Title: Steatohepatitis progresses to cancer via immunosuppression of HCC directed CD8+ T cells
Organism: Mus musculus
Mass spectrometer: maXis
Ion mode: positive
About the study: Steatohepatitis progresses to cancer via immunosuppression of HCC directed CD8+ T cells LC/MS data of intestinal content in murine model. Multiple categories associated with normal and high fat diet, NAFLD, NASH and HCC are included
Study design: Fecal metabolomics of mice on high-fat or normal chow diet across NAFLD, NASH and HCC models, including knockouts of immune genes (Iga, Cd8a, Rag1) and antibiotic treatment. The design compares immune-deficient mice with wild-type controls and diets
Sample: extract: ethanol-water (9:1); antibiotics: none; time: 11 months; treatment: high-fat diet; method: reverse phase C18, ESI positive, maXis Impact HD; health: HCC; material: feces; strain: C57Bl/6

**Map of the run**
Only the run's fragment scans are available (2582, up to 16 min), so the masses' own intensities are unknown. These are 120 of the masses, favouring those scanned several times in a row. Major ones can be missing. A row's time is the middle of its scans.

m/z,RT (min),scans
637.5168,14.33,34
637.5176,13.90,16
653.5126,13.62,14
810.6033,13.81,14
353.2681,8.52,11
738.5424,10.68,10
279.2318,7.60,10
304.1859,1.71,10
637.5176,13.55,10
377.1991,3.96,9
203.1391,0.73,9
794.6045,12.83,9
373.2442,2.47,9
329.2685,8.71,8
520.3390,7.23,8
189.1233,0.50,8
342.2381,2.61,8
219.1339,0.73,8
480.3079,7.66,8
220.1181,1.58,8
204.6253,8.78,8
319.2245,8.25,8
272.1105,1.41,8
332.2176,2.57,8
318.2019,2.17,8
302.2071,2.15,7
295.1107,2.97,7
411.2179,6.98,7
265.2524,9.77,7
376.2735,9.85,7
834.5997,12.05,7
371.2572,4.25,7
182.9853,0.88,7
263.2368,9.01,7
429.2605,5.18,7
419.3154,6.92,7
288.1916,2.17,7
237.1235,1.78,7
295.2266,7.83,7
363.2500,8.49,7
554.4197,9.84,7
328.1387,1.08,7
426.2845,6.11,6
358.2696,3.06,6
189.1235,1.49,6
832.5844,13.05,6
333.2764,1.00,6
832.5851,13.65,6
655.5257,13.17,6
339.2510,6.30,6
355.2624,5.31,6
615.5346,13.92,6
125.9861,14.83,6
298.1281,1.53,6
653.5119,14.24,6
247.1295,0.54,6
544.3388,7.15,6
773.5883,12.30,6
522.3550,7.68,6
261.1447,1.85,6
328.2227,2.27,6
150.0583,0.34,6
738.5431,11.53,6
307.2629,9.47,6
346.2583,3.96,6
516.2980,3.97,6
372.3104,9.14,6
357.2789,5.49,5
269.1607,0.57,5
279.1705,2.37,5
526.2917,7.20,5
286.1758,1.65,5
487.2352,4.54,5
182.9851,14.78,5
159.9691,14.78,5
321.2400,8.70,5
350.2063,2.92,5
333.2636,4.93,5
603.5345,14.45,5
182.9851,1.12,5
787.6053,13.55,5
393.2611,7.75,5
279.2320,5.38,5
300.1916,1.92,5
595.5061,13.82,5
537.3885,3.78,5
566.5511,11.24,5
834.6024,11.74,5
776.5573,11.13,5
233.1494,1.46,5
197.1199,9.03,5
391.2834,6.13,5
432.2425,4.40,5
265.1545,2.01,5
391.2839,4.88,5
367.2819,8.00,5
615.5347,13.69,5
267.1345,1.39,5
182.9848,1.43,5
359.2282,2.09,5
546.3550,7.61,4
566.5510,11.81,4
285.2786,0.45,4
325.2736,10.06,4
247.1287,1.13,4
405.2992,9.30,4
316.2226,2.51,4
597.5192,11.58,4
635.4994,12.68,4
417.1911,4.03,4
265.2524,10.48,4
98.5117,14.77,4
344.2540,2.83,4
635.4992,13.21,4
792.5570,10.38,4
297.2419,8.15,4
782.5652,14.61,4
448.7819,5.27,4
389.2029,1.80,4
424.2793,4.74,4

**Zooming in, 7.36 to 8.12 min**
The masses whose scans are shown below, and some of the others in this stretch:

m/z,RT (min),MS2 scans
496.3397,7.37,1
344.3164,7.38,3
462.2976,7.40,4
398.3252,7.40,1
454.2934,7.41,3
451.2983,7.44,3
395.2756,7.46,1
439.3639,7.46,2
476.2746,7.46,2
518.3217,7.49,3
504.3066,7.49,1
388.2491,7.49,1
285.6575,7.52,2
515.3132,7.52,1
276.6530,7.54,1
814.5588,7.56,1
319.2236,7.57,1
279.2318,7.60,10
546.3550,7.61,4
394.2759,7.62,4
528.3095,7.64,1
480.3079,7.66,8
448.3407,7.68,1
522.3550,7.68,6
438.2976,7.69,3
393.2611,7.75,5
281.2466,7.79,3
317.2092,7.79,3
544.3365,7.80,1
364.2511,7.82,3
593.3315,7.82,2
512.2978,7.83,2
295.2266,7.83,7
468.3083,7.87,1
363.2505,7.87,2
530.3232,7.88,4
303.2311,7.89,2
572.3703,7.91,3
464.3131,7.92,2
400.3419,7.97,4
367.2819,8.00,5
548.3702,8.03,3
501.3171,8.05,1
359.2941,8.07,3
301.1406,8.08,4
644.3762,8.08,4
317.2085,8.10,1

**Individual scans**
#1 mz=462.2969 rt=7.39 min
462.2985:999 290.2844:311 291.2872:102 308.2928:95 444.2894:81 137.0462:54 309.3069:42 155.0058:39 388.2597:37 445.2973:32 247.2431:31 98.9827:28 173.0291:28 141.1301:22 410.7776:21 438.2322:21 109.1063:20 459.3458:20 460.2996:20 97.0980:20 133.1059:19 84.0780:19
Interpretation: A weak lead: LPE O-18:3, C23H44NO6P, [M+H]+. A better scan would help confirm this. Confidence 0.54.
Annotated peaks:
  137.0462: C7H7NO2+•
  290.2844: C20H36N+
  388.2597: C20H39NO4P+ (C3H6O2 lost)
  462.2985: precursor

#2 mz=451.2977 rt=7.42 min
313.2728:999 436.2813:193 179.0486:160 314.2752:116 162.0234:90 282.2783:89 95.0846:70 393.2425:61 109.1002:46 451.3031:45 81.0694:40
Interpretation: Ion formula probably C25H43N2O3S+. A better scan would help confirm this. Confidence 0.79.
Chance of each structure for C25H42N2O3S [M+H]+:
  S-[(2E,6E,10E)-geranylgeranyl]-cysteinylglycine, CC(C)=CCCC(C)=CCCC(C)=CCCC(C)=CCSCC(N)C(=O)NCC(=O)O, p=0.22
  other, p=0.78
Annotated peaks:
  81.0694: C6H9+
  95.0846: C7H11+
  109.1002: C8H13+
  282.2783: C18H36NO+
  313.2728: C19H37O3+
  451.3031: precursor

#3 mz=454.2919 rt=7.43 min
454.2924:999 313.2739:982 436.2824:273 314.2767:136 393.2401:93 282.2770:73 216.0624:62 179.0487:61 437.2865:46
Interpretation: Fragments are those of a lysophosphatidylethanolamine. Mass fits LPE 16:0, C21H44NO7P, as [M+H]+. The spectrum gives chain length, not branching or attachment site.
Annotated peaks:
  216.0624: C5H15NO6P+
  313.2739: C19H37O3+
  393.2401: C19H38O6P+ (C2H7NO lost)
  436.2824: C21H43NO6P+ (H2O lost)
  454.2924: precursor

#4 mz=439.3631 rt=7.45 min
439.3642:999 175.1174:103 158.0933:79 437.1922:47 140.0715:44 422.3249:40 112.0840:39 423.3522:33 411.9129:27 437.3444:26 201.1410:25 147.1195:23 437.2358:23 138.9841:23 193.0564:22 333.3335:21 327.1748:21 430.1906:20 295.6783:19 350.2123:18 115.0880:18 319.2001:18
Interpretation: Ion formula C24H47N4O3+; adduct and structure open. A better scan would help confirm this.

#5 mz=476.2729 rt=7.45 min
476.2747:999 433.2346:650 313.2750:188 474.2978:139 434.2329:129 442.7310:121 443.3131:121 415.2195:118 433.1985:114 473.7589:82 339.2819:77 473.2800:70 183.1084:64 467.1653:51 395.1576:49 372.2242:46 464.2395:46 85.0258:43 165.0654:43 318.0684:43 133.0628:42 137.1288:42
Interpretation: Elutes with scan 3, and together they fit one molecule, C21H44NO7P, as [M+H]+ there and [M+Na]+ here. The ion is then C21H44NNaO7P+.

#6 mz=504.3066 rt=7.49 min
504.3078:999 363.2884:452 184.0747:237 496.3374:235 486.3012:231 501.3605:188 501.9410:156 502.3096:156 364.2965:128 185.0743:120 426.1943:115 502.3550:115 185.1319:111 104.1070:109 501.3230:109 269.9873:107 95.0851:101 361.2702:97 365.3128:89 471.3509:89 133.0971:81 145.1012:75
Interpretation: Ion formula C25H47NO7P+; adduct and structure open. A better scan would help confirm this.

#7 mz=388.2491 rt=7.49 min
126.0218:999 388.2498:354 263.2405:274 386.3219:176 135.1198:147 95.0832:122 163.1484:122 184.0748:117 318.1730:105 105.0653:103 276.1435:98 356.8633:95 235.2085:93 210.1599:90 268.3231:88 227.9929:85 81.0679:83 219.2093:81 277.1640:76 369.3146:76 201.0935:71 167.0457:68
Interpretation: Fragments with one fitting formula: 163.1484 C12H19+, 105.0653 C3H9N2O2+.

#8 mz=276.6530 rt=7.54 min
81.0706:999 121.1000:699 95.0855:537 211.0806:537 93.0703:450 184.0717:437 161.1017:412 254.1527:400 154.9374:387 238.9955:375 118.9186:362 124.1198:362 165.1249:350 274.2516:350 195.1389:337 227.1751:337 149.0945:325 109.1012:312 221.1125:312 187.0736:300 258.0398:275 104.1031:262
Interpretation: No annotation.

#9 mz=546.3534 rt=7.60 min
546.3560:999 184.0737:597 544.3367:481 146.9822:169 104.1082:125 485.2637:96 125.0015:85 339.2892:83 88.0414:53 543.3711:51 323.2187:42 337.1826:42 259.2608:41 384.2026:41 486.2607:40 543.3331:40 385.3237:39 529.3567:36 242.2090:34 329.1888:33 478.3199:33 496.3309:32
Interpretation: Ion formula probably C28H53NO7P+.

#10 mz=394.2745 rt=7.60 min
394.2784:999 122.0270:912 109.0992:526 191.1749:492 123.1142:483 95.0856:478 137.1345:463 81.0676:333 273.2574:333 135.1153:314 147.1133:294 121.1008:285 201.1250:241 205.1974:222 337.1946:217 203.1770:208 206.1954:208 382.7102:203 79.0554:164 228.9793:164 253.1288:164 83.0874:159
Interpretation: Fragments with one fitting formula: 147.1133 C6H15N2O2+, 121.1008 C9H13+, 95.0856 C7H11+.

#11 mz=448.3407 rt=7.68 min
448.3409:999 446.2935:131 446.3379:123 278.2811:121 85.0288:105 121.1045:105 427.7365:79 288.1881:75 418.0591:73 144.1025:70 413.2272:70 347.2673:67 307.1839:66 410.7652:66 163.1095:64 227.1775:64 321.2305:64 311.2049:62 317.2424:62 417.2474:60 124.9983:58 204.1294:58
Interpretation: Ion formula probably C27H46NO4+. A better scan would help confirm this.

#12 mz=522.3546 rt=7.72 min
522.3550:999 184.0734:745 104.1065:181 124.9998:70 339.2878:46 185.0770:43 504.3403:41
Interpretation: Fragments are those of a lysophosphatidylcholine. Mass fits LPC 18:1, C26H52NO7P, as [M+H]+.
Annotated peaks:
  104.1065: C5H14NO+
  124.9998: C2H6O4P+
  184.0734: C5H15NO4P+
  339.2878: C21H39O3+
  522.3550: precursor

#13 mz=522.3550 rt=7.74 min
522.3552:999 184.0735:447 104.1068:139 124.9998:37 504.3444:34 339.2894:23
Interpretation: Level 3: LPC 18:1 | C26H52NO7P | [M+H]+.
Annotated peaks:
  104.1068: C5H14NO+
  124.9998: C2H6O4P+
  184.0735: C5H15NO4P+
  339.2894: C21H39O3+
  504.3444: C26H51NO6P+ (H2O lost)
  522.3552: precursor

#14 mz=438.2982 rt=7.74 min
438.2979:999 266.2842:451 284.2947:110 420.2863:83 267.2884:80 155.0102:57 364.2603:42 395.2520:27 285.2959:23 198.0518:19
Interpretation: Tentative: LPE O-16:1 (C21H44NO6P, [M+H]+). (ether lysophosphatidylethanolamine).
Annotated peaks:
  155.0102: C3H8O5P+
  198.0518: C5H13NO5P+
  266.2842: C18H36N+
  284.2947: C18H38NO+
  364.2603: C18H39NO4P+ (C3H6O2 lost)
  420.2863: C21H43NO5P+ (H2O lost)
  438.2979: precursor

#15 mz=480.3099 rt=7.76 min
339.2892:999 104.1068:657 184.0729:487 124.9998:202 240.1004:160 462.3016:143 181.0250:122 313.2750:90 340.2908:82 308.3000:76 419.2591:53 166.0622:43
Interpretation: Ion formula C23H47NO7P+; adduct and structure open. Confidence 1.00. Class: Glycerophospholipids.
Annotated peaks:
  104.1068: C5H14NO+
  124.9998: C2H6O4P+
  166.0622: C5H13NO3P+
  181.0250: C5H10O5P+
  184.0729: C5H15NO4P+
  339.2892: C21H39O3+

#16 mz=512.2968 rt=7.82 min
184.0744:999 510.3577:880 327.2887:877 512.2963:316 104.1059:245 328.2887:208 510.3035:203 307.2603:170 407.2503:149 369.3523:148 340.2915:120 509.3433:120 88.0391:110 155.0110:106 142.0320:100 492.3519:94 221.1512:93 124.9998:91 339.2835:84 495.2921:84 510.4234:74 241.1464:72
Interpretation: Ion formula probably C23H47NO9P+. A better scan would help confirm this.

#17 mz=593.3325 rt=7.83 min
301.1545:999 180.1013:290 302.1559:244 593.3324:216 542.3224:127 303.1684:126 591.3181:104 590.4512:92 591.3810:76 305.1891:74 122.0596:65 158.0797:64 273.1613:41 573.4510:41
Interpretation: C33H45N4O6+; most likely C33H44N4O6 as [M+H]+. No structure assigned. Confidence 0.92. Class: Tetrapyrroles and derivatives.
Chance of each structure for C33H44N4O6 [M+H]+:
  Urobilinogen, CCC1=C(C)C(Cc2[nH]c(Cc3[nH]c(CC4NC(=O)C(C)=C4CC)c(C)c3CCC(=O)O)c(CCC(=O)O)c2C)NC1=O, p=0.45
  other, p=0.55
Annotated peaks:
  122.0596: C7H8NO+
  180.1013: C10H14NO2+
  301.1545: C17H21N2O3+
  305.1891: C22H25O+
  593.3324: precursor

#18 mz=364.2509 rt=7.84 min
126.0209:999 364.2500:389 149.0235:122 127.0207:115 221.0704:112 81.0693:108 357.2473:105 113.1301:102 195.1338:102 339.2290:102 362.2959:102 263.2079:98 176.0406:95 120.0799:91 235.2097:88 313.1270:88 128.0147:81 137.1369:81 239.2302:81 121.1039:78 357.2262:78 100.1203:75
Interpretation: Likely Tau-C16:0, CCCCCCCCCCCCCCCC(=O)NCCS(=O)(=O)O or a close isomer (C18H37NO4S, [M+H]+). Confidence 0.75. Class: Fatty Acyls.
Chance of each structure for C18H37NO4S [M+H]+:
  Tau-C16:0, CCCCCCCCCCCCCCCC(=O)NCCS(=O)(=O)O, p=0.43
  other, p=0.57
Annotated peaks:
  81.0693: C6H9+
  120.0799: C8H10N+
  126.0209: C2H8NO3S+
  127.0207: C6H7OS+
  364.2500: precursor

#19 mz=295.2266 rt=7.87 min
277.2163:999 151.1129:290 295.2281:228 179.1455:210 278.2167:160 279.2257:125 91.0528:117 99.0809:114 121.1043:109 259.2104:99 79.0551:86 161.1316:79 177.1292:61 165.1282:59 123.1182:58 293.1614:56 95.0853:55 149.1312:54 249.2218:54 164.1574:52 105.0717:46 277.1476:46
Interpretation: Ion formula C18H31O3+; adduct and structure open. Confidence 1.00.
Annotated peaks:
  79.0551: C6H7+
  95.0853: C7H11+
  99.0809: C6H11O+
  161.1316: C12H17+
  165.1282: C11H17O+
  249.2218: C17H29O+ (CH2O2 lost)
  277.2163: C18H29O2+ (H2O lost)
  295.2281: precursor

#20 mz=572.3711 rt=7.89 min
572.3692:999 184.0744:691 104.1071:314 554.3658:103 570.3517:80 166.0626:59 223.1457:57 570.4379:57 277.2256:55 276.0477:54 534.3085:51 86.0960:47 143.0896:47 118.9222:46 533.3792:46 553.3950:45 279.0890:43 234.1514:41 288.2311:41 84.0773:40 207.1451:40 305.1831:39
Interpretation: Fragments are those of a lysophosphatidylcholine. Mass fits LPC 22:4, C30H54NO7P, as [M+H]+.
Annotated peaks:
  86.0960: C5H12N+
  104.1071: C5H14NO+
  166.0626: C5H13NO3P+
  223.1457: C10H24O3P+
  288.2311: C19H30NO+
  572.3692: precursor

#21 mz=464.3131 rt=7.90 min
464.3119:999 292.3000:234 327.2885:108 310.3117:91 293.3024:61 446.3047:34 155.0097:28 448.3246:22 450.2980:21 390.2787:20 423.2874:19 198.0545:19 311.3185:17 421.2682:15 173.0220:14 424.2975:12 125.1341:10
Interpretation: C23H47NO6P+; most likely C23H46NO6P as [M+H]+. No structure assigned. Confidence 0.93. Class: Glycerophospholipids.
Chance of each structure for C23H46NO6P [M+H]+:
  CCCCCC=CCC=CCCCCCCCCNCCOP(=O)(O)OCC(O)CO (in silico), p=0.14
  other, p=0.86
Annotated peaks:
  155.0097: C3H8O5P+
  292.3000: C20H38N+
  327.2885: C20H39O3+
  423.2874: C21H44O6P+ (C2H3N lost)
  450.2980: C22H45NO6P+ (CH2 lost)
  464.3119: precursor

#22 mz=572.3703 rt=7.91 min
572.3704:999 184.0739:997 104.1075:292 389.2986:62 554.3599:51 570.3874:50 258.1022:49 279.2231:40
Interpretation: lysophosphatidylcholine; LPC 22:4; C30H54NO7P; [M+H]+. The chain is known only by its carbons and double bonds.
Annotated peaks:
  104.1075: C5H14NO+
  184.0739: C5H15NO4P+
  554.3599: C30H53NO6P+ (H2O lost)
  572.3704: precursor

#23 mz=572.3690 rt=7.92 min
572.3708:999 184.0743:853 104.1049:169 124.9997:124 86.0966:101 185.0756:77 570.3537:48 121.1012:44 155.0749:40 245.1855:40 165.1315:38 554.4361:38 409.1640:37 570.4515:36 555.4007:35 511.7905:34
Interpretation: Ion formula probably C30H55NO7P+.

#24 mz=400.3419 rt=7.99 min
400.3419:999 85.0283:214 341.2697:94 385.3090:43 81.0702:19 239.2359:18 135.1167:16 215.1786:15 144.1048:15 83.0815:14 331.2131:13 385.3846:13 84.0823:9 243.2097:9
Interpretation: Ion formula C23H46NO4+; adduct and structure open. Confidence 1.00. Class: Fatty Acyls.
Annotated peaks:
  81.0702: C6H9+
  85.0283: C4H5O2+
  135.1167: C10H15+
  215.1786: C16H23+
  239.2359: C16H31O+
  341.2697: C20H37O4+ (C3H9N lost)
  400.3419: precursor

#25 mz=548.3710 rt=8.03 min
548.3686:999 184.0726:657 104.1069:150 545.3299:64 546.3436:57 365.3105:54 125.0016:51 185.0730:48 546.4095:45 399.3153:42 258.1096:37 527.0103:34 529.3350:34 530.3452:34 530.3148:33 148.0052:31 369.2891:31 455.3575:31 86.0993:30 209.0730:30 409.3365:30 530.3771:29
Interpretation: LPC 20:2, C28H54NO7P, [M+H]+; lysophosphatidylcholine by its class-specific fragments.
Annotated peaks:
  104.1069: C5H14NO+
  184.0726: C5H15NO4P+
  258.1096: C8H21NO6P+
  548.3686: precursor

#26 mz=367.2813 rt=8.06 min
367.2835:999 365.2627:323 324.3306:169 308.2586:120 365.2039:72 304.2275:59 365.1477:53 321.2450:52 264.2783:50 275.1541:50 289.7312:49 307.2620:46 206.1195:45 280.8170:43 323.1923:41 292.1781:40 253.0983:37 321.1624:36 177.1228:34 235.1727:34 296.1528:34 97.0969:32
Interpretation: Ion formula probably C20H40NaO4+. This ion alone may not settle the call.

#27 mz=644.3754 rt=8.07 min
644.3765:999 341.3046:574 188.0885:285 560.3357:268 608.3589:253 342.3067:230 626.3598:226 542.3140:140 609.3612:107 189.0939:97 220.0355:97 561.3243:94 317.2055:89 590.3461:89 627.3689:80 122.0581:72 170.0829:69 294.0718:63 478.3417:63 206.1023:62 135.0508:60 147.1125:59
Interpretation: Ion formula probably C29H59NO12P+.

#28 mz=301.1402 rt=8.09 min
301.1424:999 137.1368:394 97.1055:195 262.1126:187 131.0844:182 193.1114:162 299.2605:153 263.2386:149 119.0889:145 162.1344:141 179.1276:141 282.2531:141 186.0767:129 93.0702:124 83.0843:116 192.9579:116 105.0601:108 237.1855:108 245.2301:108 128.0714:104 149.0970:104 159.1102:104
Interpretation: Ion formula probably C16H22NaO4+. This ion alone may not settle the call. Much of the strong signal is not assigned to this ion.

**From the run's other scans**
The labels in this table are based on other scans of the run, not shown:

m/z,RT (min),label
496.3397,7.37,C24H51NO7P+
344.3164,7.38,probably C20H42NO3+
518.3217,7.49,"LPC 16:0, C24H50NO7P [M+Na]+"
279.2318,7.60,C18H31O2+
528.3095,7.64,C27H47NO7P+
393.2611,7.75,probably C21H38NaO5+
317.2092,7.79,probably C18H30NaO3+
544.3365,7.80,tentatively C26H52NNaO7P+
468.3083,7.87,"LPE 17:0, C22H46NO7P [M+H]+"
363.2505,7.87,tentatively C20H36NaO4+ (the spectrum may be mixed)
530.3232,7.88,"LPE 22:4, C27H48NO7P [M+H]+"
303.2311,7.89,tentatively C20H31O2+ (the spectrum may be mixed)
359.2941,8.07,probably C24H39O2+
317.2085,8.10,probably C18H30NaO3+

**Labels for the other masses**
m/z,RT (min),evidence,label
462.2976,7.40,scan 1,"tentatively LPE O-18:3, C23H44NO6P [M+H]+"
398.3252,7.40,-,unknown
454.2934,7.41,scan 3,"LPE 16:0, C21H44NO7P [M+H]+"
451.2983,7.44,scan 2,tentatively C25H43N2O3S+
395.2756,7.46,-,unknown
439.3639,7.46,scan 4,probably C24H47N4O3+
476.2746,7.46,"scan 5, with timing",probably [M+Na]+ of the molecule that gives 454.2934 (LPE 16:0)
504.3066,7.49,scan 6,probably C25H47NO7P+
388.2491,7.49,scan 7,unknown
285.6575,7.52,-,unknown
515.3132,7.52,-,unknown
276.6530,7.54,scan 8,unknown
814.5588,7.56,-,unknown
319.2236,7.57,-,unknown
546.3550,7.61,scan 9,tentatively C28H53NO7P+
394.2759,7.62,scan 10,unknown
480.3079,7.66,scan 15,C23H47NO7P+
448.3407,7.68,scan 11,tentatively C27H46NO4+
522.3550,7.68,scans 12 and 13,"LPC 18:1, C26H52NO7P [M+H]+"
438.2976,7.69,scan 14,"tentatively LPE O-16:1 or an isomer, C21H44NO6P [M+H]+"
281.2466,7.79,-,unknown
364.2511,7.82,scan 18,"likely Tau-C16:0 or an isomer, C18H37NO4S [M+H]+"
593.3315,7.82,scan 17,probably C33H44N4O6 [M+H]+
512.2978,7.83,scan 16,tentatively C23H47NO9P+
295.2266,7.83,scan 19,C18H31O3+
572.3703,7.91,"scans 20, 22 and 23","LPC 22:4, C30H54NO7P [M+H]+"
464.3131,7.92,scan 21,probably C23H46NO6P [M+H]+
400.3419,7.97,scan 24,C23H46NO4+
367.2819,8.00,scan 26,tentatively C20H40NaO4+
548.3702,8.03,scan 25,"LPC 20:2, C28H54NO7P [M+H]+"
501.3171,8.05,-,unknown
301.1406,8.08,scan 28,tentatively C16H22NaO4+ (the spectrum may be mixed)
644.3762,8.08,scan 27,tentatively C29H59NO12P+

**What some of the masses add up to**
- At 7.41 min, 2 masses probably come from one molecule, LPE 16:0 (C21H44NO7P): 454.2934 [M+H]+ and 476.2746 [M+Na]+.